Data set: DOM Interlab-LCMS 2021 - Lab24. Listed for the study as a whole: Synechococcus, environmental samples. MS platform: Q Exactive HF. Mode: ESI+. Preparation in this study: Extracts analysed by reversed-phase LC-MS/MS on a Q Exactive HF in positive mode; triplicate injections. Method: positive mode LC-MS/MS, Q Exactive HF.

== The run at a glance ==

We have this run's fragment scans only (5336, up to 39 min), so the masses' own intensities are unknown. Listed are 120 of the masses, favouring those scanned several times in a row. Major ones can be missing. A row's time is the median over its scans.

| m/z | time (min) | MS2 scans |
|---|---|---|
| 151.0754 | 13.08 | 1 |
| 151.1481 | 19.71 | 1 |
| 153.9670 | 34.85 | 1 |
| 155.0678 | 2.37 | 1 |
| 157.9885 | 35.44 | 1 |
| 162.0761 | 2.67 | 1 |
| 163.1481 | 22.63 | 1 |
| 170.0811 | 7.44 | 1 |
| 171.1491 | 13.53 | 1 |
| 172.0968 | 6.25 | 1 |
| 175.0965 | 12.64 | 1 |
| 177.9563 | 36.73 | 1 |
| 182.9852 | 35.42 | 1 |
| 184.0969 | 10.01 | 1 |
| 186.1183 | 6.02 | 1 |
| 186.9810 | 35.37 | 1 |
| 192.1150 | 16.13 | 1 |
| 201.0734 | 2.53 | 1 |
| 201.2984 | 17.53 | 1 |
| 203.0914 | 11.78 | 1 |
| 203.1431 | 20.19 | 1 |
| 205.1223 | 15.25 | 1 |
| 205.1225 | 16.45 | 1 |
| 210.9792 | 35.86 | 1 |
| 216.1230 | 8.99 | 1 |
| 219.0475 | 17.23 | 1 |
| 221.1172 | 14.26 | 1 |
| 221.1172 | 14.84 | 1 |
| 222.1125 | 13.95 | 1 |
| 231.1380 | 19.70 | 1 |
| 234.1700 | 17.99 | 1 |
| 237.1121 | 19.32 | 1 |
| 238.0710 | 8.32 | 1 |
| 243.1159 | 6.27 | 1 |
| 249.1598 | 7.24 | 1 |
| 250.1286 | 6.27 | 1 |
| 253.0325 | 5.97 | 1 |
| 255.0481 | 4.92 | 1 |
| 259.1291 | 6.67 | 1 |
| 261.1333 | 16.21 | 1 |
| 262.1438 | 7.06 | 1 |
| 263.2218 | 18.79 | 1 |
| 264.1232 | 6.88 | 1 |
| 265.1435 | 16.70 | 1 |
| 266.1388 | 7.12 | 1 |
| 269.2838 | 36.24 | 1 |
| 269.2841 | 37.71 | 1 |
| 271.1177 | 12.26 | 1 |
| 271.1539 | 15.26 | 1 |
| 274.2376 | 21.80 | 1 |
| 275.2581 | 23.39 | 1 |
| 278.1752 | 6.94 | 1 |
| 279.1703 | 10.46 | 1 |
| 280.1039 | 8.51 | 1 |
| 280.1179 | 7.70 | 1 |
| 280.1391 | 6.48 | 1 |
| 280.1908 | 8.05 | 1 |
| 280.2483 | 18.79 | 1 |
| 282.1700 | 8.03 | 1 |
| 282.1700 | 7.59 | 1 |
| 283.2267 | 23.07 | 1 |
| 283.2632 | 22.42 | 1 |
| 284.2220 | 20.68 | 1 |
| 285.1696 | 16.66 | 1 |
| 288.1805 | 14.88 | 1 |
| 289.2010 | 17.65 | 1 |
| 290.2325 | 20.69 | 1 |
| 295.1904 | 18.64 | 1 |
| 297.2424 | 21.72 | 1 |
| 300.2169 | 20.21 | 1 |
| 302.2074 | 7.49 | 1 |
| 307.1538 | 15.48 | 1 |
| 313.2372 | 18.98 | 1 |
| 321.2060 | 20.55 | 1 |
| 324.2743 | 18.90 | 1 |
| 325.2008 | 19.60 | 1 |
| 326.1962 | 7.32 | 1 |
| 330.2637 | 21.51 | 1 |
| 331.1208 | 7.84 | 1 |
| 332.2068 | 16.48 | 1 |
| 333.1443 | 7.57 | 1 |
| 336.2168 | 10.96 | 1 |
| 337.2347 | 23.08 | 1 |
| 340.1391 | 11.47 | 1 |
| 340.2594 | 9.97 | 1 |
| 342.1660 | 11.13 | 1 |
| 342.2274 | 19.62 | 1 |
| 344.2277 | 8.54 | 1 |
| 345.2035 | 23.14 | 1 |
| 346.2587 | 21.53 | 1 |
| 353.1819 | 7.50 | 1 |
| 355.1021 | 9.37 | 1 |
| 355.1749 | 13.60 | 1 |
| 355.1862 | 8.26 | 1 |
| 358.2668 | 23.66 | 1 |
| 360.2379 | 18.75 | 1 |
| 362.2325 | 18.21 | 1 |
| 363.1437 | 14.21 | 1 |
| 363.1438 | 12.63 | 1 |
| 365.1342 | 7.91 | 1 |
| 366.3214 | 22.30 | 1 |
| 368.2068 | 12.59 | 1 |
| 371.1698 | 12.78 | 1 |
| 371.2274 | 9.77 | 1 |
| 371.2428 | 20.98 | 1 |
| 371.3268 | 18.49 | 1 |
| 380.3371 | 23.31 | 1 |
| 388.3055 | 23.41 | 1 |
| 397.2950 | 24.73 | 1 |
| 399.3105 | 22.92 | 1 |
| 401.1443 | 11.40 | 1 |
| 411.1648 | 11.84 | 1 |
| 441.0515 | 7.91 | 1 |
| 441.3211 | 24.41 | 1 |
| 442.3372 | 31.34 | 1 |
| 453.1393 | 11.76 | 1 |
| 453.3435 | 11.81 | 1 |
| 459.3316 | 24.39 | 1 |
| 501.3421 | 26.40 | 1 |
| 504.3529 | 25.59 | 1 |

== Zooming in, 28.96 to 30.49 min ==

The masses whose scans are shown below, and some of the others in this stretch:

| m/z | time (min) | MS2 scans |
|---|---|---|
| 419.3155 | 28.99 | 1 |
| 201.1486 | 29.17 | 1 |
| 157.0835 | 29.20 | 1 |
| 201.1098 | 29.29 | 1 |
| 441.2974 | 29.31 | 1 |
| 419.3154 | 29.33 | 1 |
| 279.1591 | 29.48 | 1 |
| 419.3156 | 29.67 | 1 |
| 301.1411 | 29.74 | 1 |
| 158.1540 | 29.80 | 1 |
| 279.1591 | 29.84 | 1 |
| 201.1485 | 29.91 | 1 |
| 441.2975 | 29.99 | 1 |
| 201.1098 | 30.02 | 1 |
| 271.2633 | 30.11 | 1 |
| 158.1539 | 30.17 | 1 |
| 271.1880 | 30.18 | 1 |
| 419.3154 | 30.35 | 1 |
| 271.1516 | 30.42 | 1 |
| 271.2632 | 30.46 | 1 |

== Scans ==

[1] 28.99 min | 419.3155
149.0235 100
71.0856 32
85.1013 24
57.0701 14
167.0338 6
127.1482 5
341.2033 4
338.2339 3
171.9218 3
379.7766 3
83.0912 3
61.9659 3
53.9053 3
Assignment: Tentative formulas, best first: C26H43O4+, score 0.89. If C26H43O4+: assigned product ions: 167.0338 C8H7O4+, 149.0235 C8H5O3+, 127.1482 C9H19+, 85.1013 C6H13+, 71.0856 C5H11+, 57.0701 C4H9+. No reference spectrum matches. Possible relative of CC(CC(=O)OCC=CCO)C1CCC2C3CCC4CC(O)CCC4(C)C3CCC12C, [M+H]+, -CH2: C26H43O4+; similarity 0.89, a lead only.

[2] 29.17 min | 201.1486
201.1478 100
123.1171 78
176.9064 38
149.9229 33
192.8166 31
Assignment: Ion formula C11H21O3+; adduct and structure open. This scan alone may not settle the call.

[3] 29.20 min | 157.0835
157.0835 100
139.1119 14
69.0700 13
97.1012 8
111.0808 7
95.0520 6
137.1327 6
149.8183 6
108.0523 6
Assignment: Best ion formula, uncertain: C6H14NaO3+. This spectrum alone may not be enough to confirm it.

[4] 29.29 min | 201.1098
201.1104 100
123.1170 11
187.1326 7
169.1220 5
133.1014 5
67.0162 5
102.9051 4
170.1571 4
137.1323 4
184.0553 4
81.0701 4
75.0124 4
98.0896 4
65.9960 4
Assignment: Best ion formula, uncertain: C8H18NaO4+. This spectrum alone may not be enough to confirm it.

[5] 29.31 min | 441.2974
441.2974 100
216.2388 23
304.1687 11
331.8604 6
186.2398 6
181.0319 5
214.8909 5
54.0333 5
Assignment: Ion formula C26H42NaO4+; adduct and structure open. This ion alone may not settle the call.

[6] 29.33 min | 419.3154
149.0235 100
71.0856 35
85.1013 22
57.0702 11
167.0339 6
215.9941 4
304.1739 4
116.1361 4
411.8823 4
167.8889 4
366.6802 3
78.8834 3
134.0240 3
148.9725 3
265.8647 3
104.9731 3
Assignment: Tentative formulas, best first: C26H43O4+, score 0.78. Top candidate: [M+H]+ of C26H42O4. If C26H43O4+: peaks explained: 167.0339 C8H7O4+, 149.0235 C8H5O3+, 85.1013 C6H13+, 71.0856 C5H11+, 57.0702 C4H9+. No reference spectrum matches.

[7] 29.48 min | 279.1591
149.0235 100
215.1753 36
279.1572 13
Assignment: Likely formula C16H22O4 ([M+H]+, ion C16H23O4+). Class: Benzene and substituted derivatives. This scan alone may not settle the call.
Peak assignments:
- m/z 149.0235 C8H5O3+
- m/z 279.1572 C16H23O4+ precursor
Candidates for C16H22O4 [M+H]+, with the chance of each:
- Dibutyl phthalate, CCCCOC(=O)c1ccccc1C(=O)OCCCC (0.42)
- Diisobutyl phthalate, CC(C)COC(=O)c1ccccc1C(=O)OCC(C)C (0.09)
- Octyl hydrogen phthalate, CCCCCCCCOC(=O)c1ccccc1C(=O)O (0.04)
- not listed (0.45)

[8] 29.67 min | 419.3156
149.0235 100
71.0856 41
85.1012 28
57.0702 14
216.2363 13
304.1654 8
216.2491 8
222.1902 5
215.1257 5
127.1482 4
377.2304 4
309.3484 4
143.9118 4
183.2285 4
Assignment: Tentative formulas, best first: C26H43O4+, score 0.77. Top candidate: [M+H]+ of C26H42O4. If C26H43O4+: fragment formulas: 149.0235 C8H5O3+, 127.1482 C9H19+, 85.1012 C6H13+, 71.0856 C5H11+, 57.0702 C4H9+. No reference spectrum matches.

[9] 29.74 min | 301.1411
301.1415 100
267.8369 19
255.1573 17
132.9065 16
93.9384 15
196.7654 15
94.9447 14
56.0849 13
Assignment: Best ion formula, uncertain: C16H22NaO4+. This ion alone may not settle the call.

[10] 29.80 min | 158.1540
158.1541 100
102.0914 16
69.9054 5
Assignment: Likely formula C9H19NO ([M+H]+, ion C9H20NO+). This scan alone may not settle the call.
Peak assignments:
- m/z 102.0914 C5H12NO+ (loss of C4H8)
- m/z 158.1541 C9H20NO+ precursor

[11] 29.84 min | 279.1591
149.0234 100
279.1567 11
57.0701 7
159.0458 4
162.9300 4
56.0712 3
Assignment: Likely formula C16H22O4 ([M+H]+, ion C16H23O4+). Class: Benzene and substituted derivatives.
Peak assignments:
- m/z 57.0701 C4H9+
- m/z 149.0234 C8H5O3+
- m/z 279.1567 C16H23O4+ precursor

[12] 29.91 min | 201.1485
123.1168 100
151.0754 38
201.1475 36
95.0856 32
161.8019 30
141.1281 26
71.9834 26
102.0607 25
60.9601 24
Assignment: Likely formula C11H20O3 ([M+H]+, ion C11H21O3+).
Peak assignments:
- m/z 95.0856 C7H11+
- m/z 123.1168 C9H15+ (loss of C2H6O3)
- m/z 141.1281 C9H17O+ (loss of C2H4O2)
- m/z 201.1475 C11H21O3+ precursor
Candidates for C11H20O3 [M+H]+, with the chance of each:
- Clarycet, CCCC1CC(C)(OC(C)=O)CCO1 (0.06)
- not listed (0.94)

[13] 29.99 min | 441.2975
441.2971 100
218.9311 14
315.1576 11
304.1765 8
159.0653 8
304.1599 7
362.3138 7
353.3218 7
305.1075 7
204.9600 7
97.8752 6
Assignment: Ion formula C26H42NaO4+; adduct and structure open. This ion alone may not settle the call.

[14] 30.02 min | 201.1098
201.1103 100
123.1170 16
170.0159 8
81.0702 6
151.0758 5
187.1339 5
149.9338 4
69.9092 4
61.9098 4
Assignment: Best ion formula, uncertain: C8H18NaO4+. This spectrum alone may not be enough to confirm it.

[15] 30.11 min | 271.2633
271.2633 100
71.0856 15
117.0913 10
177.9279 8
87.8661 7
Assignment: Likely formula C17H34O2 ([M+H]+, ion C17H35O2+). Class: Fatty Acyls.
Peak assignments:
- m/z 71.0856 C5H11+
- m/z 117.0913 C6H13O2+
- m/z 271.2633 C17H35O2+ precursor
Candidates for C17H34O2 [M+H]+, with the chance of each:
- Methyl hexadecanoate, CCCCCCCCCCCCCCCC(=O)OC (0.26)
- undecan-4-yl hexanoate, CCCCCCCC(CCC)OC(=O)CCCCC (0.05)
- undecan-6-yl hexanoate, CCCCCC(=O)OC(CCCCC)CCCCC (0.04)
- undecan-5-yl hexanoate, CCCCCCC(CCCC)OC(=O)CCCCC (0.04)
- undecan-3-yl hexanoate, CCCCCCCCC(CC)OC(=O)CCCCC (0.03)
- not listed (0.58)

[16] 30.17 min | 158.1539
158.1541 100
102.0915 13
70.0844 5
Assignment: Likely formula C9H19NO ([M+H]+, ion C9H20NO+). This scan alone may not settle the call.
Peak assignments:
- m/z 102.0915 C5H12NO+ (loss of C4H8)
- m/z 158.1541 C9H20NO+ precursor

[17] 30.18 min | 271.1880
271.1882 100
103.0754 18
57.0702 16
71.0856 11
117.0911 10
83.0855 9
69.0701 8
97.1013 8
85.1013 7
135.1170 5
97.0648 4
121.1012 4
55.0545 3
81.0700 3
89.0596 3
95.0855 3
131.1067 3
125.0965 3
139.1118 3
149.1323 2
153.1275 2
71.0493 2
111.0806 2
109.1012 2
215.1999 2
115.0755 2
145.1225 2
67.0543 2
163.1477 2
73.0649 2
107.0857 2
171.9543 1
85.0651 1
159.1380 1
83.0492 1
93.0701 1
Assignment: Small ions: 159.1380 C9H19O2+, 145.1225 C8H17O2+, 131.1067 C7H15O2+, 117.0911 C6H13O2+, 103.0754 C5H11O2+, 89.0596 C4H9O2+, 85.1013 C6H13+, 73.0649 C4H9O+, 71.0856 C5H11+, 71.0493 C4H7O+, 69.0701 C5H9+, 67.0543 C5H7+, 57.0702 C4H9+, 55.0545 C4H7+. Tentative formulas, best first: C13H28NaO4+, score 0.15. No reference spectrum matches.

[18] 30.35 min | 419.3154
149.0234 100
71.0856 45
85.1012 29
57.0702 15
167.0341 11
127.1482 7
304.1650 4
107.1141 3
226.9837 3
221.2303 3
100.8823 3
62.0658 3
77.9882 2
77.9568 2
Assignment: Tentative formulas, best first: C26H43O4+, score 0.87. If C26H43O4+: peaks explained: 167.0341 C8H7O4+, 149.0234 C8H5O3+, 127.1482 C9H19+, 85.1012 C6H13+, 71.0856 C5H11+, 57.0702 C4H9+. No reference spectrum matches. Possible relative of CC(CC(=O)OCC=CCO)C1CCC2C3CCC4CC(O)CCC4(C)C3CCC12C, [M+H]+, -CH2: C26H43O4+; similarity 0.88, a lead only.

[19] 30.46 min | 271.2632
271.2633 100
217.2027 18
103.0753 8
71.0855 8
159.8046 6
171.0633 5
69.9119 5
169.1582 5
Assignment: Likely formula C17H34O2 ([M+H]+, ion C17H35O2+).

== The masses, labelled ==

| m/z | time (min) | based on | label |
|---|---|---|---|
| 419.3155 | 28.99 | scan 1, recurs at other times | unknown (perhaps background, or a peak's tail) |
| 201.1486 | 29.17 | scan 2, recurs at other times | probably C11H21O3+ (perhaps background, or a peak's tail) |
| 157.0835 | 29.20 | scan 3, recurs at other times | tentatively C6H14NaO3+ (perhaps background, or a peak's tail) |
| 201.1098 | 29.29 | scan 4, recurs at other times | tentatively C8H18NaO4+ (perhaps background, or a peak's tail) |
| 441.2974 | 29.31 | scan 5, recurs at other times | probably C26H42NaO4+ (perhaps background, or a peak's tail) |
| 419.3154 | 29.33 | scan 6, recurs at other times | unknown (perhaps background, or a peak's tail) |
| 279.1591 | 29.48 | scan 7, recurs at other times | probably C16H22O4 [M+H]+ (perhaps background, or a peak's tail) |
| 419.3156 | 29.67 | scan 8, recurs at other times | unknown (perhaps background, or a peak's tail) |
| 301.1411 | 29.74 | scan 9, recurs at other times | tentatively C16H22NaO4+ (perhaps background, or a peak's tail) |
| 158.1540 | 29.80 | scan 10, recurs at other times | probably C9H19NO [M+H]+ (perhaps background, or a peak's tail) |
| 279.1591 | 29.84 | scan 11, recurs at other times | probably C16H22O4 [M+H]+ (perhaps background, or a peak's tail) |
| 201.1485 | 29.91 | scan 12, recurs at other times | probably C11H20O3 [M+H]+ (perhaps background, or a peak's tail) |
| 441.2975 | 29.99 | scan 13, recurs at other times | probably C26H42NaO4+ (perhaps background, or a peak's tail) |
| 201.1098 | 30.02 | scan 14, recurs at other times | tentatively C8H18NaO4+ (perhaps background, or a peak's tail) |
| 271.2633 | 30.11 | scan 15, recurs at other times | probably C17H34O2 [M+H]+ (perhaps background, or a peak's tail) |
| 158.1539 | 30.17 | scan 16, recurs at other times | probably C9H19NO [M+H]+ (perhaps background, or a peak's tail) |
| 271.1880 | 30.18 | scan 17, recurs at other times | unknown (perhaps background, or a peak's tail) |
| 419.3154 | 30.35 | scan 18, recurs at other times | unknown (perhaps background, or a peak's tail) |
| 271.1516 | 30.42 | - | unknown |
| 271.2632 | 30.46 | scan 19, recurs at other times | probably C17H34O2 [M+H]+ (perhaps background, or a peak's tail) |